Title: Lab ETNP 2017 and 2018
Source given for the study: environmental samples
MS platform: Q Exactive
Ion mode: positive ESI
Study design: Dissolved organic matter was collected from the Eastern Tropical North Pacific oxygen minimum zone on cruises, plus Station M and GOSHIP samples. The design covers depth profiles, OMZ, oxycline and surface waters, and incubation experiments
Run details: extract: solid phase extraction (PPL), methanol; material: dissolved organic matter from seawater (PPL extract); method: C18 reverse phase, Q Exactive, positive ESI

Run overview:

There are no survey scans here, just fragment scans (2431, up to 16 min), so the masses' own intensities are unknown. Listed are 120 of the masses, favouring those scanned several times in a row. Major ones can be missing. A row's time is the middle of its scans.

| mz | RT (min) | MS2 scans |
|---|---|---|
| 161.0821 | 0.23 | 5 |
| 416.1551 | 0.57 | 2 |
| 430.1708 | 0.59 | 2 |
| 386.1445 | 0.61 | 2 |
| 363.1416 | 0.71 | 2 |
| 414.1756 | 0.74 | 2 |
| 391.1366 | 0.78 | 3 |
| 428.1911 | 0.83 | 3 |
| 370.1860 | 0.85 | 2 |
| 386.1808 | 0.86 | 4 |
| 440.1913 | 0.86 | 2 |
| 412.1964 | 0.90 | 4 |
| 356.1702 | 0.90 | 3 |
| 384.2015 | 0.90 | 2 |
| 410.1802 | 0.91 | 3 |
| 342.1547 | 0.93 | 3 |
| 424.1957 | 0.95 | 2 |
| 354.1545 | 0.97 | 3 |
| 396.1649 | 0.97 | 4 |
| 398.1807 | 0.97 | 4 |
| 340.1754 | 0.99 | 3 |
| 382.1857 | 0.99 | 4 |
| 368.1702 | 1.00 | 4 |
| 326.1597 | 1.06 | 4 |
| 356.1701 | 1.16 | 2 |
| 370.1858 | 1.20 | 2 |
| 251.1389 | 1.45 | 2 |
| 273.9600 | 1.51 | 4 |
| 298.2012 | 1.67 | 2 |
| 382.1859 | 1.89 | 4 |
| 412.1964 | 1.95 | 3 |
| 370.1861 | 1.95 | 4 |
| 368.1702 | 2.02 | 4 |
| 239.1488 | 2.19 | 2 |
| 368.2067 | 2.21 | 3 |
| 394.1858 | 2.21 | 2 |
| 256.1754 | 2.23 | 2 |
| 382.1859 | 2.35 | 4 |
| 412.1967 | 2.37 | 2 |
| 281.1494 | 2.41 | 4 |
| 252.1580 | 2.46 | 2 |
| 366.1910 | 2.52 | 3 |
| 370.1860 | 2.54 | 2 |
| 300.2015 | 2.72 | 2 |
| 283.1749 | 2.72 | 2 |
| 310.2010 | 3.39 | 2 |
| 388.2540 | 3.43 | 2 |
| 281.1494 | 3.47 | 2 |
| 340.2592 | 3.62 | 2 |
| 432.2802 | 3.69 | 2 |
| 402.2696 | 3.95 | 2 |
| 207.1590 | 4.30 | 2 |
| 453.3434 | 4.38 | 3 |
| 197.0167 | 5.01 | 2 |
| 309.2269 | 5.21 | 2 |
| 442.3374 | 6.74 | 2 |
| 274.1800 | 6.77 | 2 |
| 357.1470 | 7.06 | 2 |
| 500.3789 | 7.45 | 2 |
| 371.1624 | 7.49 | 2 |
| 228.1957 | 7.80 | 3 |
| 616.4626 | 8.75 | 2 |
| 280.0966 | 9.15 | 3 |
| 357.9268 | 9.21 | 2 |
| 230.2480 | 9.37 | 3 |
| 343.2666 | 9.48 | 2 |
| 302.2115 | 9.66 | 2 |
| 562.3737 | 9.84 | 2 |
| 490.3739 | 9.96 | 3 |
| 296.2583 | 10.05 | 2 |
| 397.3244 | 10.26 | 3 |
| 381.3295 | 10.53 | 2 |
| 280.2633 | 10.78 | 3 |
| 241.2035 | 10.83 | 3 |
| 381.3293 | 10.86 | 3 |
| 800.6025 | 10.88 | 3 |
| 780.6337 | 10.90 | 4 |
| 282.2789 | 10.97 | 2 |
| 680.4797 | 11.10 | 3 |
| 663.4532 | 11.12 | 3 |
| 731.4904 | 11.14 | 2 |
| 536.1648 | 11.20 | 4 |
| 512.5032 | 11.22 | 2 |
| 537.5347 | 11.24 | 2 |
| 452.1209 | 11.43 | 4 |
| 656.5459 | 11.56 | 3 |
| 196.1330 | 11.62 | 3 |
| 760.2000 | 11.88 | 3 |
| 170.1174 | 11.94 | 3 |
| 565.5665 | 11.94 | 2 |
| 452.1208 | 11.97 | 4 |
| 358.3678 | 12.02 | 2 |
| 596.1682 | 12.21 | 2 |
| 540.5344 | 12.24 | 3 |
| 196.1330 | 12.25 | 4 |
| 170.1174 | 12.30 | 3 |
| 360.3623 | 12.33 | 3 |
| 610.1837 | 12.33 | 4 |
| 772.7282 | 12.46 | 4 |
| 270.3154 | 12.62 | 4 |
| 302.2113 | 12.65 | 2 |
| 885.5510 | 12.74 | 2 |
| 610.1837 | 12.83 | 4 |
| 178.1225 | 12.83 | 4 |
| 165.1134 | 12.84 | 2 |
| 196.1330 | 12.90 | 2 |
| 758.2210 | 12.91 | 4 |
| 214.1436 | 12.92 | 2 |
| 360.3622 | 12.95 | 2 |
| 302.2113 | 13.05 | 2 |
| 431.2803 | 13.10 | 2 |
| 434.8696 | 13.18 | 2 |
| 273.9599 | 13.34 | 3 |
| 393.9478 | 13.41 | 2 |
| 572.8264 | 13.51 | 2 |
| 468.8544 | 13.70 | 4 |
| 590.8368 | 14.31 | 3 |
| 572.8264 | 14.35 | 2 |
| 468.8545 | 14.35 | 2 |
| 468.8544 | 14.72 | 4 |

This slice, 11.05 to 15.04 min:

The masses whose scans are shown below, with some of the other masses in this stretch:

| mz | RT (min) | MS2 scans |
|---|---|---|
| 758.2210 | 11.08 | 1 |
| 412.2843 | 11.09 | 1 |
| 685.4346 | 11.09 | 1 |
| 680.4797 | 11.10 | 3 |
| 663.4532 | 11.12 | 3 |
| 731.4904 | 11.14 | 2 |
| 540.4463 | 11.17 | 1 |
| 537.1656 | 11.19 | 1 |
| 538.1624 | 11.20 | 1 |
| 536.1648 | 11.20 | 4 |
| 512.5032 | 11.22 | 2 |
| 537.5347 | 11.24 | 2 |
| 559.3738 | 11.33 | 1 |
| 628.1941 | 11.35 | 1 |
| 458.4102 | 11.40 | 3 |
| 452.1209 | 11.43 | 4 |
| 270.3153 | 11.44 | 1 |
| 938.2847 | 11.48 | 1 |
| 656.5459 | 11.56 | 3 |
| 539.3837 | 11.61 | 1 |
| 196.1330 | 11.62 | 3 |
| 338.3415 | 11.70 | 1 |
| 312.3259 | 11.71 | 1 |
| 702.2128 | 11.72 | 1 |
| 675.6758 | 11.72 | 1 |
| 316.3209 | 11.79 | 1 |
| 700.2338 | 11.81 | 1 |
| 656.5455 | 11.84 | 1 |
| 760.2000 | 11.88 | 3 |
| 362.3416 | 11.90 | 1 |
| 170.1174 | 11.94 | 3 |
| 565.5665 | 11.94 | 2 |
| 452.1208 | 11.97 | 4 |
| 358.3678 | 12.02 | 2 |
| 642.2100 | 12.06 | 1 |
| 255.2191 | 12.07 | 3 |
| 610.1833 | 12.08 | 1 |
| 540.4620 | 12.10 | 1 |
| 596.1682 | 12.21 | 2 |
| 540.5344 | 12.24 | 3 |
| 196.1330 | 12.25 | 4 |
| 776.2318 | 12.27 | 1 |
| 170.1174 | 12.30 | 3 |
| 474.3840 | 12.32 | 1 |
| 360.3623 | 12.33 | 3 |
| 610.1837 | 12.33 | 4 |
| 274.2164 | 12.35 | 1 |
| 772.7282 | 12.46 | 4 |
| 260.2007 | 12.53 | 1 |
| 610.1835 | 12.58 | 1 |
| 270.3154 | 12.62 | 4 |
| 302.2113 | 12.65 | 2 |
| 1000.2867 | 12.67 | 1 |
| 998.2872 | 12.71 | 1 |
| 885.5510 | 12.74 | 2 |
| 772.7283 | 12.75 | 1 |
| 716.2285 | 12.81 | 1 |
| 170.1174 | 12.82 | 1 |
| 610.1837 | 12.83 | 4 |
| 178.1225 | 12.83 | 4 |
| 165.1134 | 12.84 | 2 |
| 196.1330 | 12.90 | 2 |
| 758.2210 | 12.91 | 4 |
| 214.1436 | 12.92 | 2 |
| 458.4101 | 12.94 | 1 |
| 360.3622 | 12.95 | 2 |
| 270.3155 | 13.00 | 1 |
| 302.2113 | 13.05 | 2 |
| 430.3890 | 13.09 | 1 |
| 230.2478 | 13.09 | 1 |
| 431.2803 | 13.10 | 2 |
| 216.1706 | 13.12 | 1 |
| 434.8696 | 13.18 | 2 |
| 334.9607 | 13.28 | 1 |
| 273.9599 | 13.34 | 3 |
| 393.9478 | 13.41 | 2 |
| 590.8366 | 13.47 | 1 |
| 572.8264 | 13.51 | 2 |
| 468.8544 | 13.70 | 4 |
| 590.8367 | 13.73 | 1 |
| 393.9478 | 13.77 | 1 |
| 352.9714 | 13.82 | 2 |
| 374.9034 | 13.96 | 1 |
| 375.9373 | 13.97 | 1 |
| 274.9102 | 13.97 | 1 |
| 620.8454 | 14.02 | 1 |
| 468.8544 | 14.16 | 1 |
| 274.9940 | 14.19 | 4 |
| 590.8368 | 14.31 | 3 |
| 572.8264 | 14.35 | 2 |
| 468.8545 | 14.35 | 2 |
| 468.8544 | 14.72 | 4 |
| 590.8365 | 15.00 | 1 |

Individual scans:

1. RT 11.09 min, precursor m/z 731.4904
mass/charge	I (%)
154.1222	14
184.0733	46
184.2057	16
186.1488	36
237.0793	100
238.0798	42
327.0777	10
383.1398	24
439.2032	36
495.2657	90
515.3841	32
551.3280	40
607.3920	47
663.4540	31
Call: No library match. No formula scored well. Small ions: 154.1222 C9H16NO+.

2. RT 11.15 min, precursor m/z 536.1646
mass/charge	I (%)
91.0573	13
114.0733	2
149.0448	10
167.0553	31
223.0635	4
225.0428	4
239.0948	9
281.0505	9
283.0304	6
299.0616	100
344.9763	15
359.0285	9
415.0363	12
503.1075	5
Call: Likely siloxane background ion.

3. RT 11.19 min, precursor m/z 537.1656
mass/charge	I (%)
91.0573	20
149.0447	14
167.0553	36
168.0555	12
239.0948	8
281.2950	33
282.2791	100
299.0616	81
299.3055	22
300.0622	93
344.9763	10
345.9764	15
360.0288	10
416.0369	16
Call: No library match. No formula scored well. Small ions: 168.0555 C10H6N3+, 149.0447 C5H9O5+.

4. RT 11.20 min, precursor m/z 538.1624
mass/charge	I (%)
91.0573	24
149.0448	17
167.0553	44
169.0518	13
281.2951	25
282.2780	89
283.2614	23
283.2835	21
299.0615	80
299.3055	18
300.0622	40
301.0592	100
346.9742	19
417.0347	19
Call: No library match. No formula scored well. Small ions: 149.0448 C5H9O5+.

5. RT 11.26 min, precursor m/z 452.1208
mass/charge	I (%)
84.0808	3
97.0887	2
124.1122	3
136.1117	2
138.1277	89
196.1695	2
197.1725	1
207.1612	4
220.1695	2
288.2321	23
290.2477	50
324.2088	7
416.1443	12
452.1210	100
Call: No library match. No formula scored well. Mass differences fit HCl to 416.1443. Small ions: 138.1277 C9H16N+.

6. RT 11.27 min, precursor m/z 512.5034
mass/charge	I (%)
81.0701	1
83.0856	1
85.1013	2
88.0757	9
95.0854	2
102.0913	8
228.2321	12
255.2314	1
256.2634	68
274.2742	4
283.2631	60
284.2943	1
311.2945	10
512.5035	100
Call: Assigned ions: 311.2945 C20H39O2+, 283.2631 C18H35O2+, 256.2634 C16H34NO+, 228.2321 C14H30NO+, 102.0913 C5H12NO+, 88.0757 C4H10NO+. Composition C32H66NO3+; not identified further.

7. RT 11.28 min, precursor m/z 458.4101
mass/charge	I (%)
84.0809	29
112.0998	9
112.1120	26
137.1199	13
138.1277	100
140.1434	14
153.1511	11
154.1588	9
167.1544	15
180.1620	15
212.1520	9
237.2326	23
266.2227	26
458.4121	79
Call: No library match. Candidate ion formulas, none certain: C29H52N3O+ 0.55. Top candidate: [M+H]+ of C29H51N3O. Small ions: 167.1544 C10H19N2+, 140.1434 C9H18N+, 138.1277 C9H16N+, 112.1120 C7H14N+, 84.0809 C5H10N+. Possible markers: 84.0809 (lysine or pipecolate immonium).

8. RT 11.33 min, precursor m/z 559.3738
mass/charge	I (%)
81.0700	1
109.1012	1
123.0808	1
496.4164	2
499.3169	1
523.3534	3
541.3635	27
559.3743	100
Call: Best ion formula, uncertain: C32H51N2O6+.
Chance of each structure for C32H50N2O6 [M+H]+:
CC1CC(C)CC(C)C(O)C(C#N)=CC=CCC(C2CCCC2C(=O)N2CCOCC2)OC(=O)CC(O)C(C)C1: 12%
CC1(C)CC(C(CC(=O)O)NC(=O)CON=C2C=C3CCC4C(CCC5(C)C4CCC5(C)O)C3(C)CC2)CCO1: 4%
other: 84%

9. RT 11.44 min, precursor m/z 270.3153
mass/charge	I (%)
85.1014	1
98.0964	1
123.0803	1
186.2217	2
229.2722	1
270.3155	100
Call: Peaks explained: 186.2217 C12H28N+, 85.1014 C6H13+. Composition C18H40N+; not identified further.

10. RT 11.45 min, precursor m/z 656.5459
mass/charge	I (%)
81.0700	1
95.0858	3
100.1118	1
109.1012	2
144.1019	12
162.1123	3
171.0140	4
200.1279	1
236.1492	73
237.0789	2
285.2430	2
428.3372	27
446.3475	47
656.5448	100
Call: Fragments: 446.3475 C24H48NO6+, 428.3372 C24H46NO5+, 236.1492 C10H22NO5+, 162.1123 C7H16NO3+, 144.1019 C7H14NO2+, 95.0858 C7H11+. Level 3: DGTS 28:0 | C38H73NO7 | [M+H]+.

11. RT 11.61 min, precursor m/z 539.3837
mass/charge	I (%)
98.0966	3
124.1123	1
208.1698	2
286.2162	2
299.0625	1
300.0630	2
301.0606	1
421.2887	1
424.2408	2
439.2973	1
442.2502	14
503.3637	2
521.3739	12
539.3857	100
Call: Best ion formula, uncertain: C33H51N2O4+. Another ion of the same compound would help confirm this.

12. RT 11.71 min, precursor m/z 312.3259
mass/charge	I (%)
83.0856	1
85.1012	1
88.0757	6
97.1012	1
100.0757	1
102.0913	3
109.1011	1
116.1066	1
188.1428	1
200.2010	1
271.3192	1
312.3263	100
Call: Ion C20H42NO+, likely [M+H]+ of C20H41NO; structure open.
Chance of each structure for C20H41NO [M+H]+:
Icosanamide, CCCCCCCCCCCCCCCCCCCC(N)=O: 14%
N-octadecylacetamide, CCCCCCCCCCCCCCCCCCNC(C)=O: 4%
other: 82%

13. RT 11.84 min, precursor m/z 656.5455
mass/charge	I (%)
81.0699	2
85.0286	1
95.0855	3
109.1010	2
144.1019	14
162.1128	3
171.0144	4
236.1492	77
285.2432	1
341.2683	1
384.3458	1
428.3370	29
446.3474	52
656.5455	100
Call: DGTS or DGTA betaine lipid; DGTS 28:0; C38H73NO7; [M+H]+.

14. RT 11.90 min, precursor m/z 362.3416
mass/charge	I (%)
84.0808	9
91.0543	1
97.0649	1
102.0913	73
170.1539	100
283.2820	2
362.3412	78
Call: Best ion formula, uncertain: C24H44NO+.

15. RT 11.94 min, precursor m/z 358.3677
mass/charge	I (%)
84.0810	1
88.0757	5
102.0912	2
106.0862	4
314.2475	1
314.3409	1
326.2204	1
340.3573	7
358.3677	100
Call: Composition C22H48NO2+; not identified further.

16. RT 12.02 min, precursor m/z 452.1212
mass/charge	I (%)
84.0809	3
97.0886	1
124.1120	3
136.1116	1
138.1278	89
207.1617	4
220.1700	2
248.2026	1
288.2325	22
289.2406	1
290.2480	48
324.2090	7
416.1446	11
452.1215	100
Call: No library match. No formula scored well. Mass differences fit HCl to 416.1446. Small ions: 138.1278 C9H16N+.

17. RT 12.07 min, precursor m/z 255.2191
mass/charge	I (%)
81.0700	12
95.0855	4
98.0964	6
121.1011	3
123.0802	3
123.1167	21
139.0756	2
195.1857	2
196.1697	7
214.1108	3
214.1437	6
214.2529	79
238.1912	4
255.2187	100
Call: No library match. No formula scored well. Small ions: 98.0964 C6H12N+.

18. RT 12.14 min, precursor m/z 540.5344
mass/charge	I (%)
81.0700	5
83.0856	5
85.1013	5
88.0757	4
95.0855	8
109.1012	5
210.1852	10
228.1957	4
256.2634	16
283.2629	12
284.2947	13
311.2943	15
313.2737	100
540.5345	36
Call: Best ion formula, uncertain: C34H70NO3+.

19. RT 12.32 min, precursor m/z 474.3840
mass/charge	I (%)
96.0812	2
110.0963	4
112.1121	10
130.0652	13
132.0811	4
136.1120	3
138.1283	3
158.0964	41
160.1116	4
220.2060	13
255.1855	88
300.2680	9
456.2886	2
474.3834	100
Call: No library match. Candidate ion formulas, none certain: C32H48N3+ 0.11. Small ions: 158.0964 C11H12N+, 130.0652 C9H8N+, 112.1121 C7H14N+. Possible markers: 130.0652 (indole methylene).

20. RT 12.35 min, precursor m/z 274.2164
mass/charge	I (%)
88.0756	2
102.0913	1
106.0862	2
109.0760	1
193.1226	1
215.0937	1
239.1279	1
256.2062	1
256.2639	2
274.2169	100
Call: Best ion formula, uncertain: C18H28NO+.

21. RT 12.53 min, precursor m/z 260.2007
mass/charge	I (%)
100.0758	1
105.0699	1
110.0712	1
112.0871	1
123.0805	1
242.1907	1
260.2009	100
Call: Composition C17H26NO+; not identified further.

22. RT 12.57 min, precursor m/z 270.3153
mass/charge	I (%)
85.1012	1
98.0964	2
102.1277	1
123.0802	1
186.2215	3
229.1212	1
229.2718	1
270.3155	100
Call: Composition C18H40N+; not identified further. Class: Organonitrogen compounds.

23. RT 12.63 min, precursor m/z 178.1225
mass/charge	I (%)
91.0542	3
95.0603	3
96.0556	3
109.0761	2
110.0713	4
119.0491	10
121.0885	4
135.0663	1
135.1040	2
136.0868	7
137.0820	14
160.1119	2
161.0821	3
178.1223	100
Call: Composition C11H16NO+; not identified further. Another ion of the same compound would help confirm this.

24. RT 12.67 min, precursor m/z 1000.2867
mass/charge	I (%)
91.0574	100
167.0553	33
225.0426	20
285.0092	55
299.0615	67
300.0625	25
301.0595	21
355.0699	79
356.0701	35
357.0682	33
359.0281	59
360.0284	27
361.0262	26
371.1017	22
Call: Likely siloxane background ion.

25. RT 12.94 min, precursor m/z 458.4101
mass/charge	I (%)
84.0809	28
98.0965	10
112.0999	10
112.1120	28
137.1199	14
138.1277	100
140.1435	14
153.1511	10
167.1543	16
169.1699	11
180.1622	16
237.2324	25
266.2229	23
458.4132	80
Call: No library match. Candidate ion formulas, none certain: C29H52N3O+ 0.50. Top candidate: [M+H]+ of C29H51N3O. If C29H52N3O+: fragment formulas: 138.1277 C9H16N+, 112.1120 C7H14N+, 84.0809 C5H10N+.

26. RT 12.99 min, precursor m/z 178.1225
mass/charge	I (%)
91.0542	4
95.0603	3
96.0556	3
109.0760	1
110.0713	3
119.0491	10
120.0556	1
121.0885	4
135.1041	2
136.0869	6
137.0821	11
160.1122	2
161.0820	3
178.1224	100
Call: Composition C11H16NO+; not identified further. A better scan would help confirm this.

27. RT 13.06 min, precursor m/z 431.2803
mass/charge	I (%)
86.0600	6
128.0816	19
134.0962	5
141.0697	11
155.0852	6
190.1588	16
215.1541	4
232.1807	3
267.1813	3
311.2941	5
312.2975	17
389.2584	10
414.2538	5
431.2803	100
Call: Peaks explained: 389.2584 C26H33N2O+, 190.1588 C13H20N+, 155.0852 C12H11+, 141.0697 C11H9+, 128.0816 C5H10N3O+, 86.0600 C4H8NO+. Best ion formula, uncertain: C27H35N4O+.

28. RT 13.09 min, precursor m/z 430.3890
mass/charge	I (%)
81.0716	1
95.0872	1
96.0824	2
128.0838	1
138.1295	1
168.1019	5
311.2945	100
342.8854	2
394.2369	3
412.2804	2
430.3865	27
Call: Fragments: 311.2945 C20H39O2+, 168.1019 C9H14NO2+. Composition C25H52NO4+; not identified further.
Chance of each structure for C25H52NO4 [M]+:
bis(2-hydroxyethyl)-methyl-(2-octadecanoyloxyethyl)azanium, CCCCCCCCCCCCCCCCCC(=O)OCC[N+](C)(CCO)CCO: 36%
other: 64%

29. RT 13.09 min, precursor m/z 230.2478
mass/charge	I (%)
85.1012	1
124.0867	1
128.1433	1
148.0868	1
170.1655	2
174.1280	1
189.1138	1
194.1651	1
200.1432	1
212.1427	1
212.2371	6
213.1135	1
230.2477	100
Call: Peaks explained: 212.2371 C14H30N+, 128.1433 C8H18N+, 85.1012 C6H13+. Ion C14H32NO+, likely [M+H]+ of C14H31NO; structure open.

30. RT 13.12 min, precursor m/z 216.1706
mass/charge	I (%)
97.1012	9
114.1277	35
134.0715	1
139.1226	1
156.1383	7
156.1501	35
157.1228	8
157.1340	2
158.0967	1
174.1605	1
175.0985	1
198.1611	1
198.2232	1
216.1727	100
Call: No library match. No formula scored well. Mass differences fit C2H4O2 to 156.1501. Small ions: 157.1340 C8H17N2O+, 156.1383 C9H18NO+, 114.1277 C7H16N+, 97.1012 C7H13+.

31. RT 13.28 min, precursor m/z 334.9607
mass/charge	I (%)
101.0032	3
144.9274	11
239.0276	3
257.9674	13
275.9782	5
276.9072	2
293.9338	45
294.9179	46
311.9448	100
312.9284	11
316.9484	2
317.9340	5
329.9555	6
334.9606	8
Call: Likely inorganic or metal-containing ion.

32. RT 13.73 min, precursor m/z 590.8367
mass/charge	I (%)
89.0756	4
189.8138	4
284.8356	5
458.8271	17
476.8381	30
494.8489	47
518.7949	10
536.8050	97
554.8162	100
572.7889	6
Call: Likely inorganic or metal-containing ion.

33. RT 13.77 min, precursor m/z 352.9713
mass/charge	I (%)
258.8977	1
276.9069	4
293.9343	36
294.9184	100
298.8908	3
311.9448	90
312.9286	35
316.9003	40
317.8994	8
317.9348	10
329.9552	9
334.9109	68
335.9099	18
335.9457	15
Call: Likely inorganic or metal-containing ion.

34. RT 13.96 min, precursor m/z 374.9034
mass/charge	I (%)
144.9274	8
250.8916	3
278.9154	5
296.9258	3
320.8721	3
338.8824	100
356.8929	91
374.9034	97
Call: Likely inorganic or metal-containing ion.

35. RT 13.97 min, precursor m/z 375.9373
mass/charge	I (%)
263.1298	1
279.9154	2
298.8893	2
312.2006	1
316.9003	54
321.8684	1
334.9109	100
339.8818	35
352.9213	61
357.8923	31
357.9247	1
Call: Likely inorganic or metal-containing ion.

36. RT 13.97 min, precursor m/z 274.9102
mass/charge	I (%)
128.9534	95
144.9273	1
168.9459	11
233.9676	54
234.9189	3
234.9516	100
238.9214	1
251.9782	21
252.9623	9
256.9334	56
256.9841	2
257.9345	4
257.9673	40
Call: Likely inorganic or metal-containing ion.

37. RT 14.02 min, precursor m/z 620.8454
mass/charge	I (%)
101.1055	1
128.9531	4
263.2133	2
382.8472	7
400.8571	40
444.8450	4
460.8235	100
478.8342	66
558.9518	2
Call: Likely inorganic or metal-containing ion.

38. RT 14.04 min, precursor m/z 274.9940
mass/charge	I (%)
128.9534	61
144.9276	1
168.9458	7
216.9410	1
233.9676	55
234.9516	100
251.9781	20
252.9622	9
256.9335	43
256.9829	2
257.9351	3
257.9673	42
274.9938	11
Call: Likely inorganic or metal-containing ion.

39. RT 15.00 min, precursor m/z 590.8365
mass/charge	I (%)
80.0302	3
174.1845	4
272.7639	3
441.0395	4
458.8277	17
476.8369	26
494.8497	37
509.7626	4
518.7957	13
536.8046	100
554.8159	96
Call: Likely inorganic or metal-containing ion.

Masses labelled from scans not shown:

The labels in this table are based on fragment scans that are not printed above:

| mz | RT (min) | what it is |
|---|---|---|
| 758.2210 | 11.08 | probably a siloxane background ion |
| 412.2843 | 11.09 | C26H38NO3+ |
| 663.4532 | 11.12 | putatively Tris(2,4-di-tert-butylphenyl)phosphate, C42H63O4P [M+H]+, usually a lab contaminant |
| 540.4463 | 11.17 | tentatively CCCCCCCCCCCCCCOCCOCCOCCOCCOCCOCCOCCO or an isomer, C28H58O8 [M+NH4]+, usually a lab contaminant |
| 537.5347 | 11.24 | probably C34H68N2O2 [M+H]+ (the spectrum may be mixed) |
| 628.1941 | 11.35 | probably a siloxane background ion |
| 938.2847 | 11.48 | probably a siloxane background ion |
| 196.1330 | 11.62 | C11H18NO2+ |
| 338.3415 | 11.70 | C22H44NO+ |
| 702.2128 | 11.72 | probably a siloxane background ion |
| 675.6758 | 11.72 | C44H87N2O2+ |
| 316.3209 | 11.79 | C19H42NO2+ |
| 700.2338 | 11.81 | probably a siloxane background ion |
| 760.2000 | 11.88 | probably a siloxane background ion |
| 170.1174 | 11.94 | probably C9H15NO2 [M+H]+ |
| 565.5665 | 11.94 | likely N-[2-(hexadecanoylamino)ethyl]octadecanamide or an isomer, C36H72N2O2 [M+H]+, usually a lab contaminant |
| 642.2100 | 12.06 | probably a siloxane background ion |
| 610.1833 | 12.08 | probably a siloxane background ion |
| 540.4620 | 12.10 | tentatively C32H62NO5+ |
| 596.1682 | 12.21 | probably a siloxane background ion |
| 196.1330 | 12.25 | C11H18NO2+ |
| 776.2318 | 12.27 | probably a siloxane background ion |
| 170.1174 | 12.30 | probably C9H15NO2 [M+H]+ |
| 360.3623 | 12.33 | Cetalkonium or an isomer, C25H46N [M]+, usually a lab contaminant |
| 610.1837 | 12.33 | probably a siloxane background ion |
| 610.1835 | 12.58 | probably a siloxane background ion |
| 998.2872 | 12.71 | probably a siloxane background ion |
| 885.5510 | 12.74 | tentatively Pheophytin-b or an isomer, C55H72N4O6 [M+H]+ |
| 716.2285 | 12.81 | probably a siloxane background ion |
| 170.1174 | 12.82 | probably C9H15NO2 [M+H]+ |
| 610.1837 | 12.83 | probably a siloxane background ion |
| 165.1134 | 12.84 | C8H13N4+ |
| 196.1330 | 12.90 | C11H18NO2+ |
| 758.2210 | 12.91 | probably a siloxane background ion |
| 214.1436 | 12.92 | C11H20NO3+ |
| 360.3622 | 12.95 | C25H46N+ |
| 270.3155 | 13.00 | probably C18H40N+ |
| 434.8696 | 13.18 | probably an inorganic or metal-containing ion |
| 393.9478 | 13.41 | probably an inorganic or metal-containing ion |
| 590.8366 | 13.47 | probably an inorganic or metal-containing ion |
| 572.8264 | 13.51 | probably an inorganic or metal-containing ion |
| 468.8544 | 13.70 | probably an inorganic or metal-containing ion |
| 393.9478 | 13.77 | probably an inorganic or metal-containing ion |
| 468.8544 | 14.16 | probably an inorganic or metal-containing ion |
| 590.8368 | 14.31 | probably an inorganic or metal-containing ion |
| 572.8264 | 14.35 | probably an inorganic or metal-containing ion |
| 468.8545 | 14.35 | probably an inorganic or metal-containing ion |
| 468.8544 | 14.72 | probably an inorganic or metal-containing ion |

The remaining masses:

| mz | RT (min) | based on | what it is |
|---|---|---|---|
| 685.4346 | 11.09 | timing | probably [M+Na]+ of the molecule that gives 663.4532 (putatively Tris(2,4-di-tert-butylphenyl)phosphate), usually a lab contaminant |
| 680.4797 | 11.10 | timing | probably [M+NH4]+ of the molecule that gives 663.4532 (putatively Tris(2,4-di-tert-butylphenyl)phosphate), usually a lab contaminant |
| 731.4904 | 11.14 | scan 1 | no label |
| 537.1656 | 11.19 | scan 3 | no label |
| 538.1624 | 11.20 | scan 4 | no label |
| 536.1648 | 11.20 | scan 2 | probably a siloxane background ion |
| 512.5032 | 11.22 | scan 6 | C32H66NO3+ |
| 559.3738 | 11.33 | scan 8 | tentatively C32H51N2O6+ |
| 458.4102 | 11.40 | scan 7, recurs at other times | no label (perhaps background, or a peak's tail) |
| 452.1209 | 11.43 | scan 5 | no label |
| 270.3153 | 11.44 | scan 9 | probably C18H40N+ |
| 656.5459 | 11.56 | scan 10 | DGTS 28:0, C38H73NO7 [M+H]+ |
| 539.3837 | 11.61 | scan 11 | tentatively C33H51N2O4+ |
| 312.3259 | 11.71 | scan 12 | probably C20H41NO [M+H]+ |
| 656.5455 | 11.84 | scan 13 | DGTS 28:0, C38H73NO7 [M+H]+ |
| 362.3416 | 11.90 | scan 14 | tentatively C24H44NO+ |
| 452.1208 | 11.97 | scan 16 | no label |
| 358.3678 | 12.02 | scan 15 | C22H48NO2+ |
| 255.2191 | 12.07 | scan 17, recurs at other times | no label (perhaps background, or a peak's tail) |
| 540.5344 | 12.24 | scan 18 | tentatively C34H70NO3+ |
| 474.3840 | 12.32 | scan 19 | no label |
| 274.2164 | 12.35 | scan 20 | tentatively C18H28NO+ |
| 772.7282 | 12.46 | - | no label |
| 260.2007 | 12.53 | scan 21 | C17H26NO+ |
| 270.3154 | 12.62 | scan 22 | C18H40N+ |
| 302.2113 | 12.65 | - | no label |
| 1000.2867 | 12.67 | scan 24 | probably a siloxane background ion |
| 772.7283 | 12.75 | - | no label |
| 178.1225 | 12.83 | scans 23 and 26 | probably C11H16NO+ |
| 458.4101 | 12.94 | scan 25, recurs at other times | no label (perhaps background, or a peak's tail) |
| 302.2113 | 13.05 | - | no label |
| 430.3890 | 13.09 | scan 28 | C25H52NO4+ |
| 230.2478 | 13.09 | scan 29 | probably C14H31NO [M+H]+ |
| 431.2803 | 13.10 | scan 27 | tentatively C27H35N4O+ |
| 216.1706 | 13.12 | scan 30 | no label |
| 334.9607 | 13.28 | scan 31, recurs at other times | probably an inorganic or metal-containing ion (perhaps background, or a peak's tail) |
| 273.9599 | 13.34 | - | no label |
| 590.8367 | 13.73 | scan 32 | probably an inorganic or metal-containing ion |
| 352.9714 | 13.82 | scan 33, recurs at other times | probably an inorganic or metal-containing ion (perhaps background, or a peak's tail) |
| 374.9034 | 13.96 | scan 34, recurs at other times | probably an inorganic or metal-containing ion (perhaps background, or a peak's tail) |
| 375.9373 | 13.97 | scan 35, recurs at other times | probably an inorganic or metal-containing ion (perhaps background, or a peak's tail) |
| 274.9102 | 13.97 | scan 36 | probably an inorganic or metal-containing ion |
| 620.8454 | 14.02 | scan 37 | probably an inorganic or metal-containing ion |
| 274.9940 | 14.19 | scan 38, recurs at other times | probably an inorganic or metal-containing ion (perhaps background, or a peak's tail) |
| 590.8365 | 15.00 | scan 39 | probably an inorganic or metal-containing ion |

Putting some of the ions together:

- At 11.12 min, 3 masses probably come from one molecule, putatively Tris(2,4-di-tert-butylphenyl)phosphate (C42H63O4P), usually a lab contaminant: 663.4532 [M+H]+, 685.4346 [M+Na]+ and 680.4797 [M+NH4]+.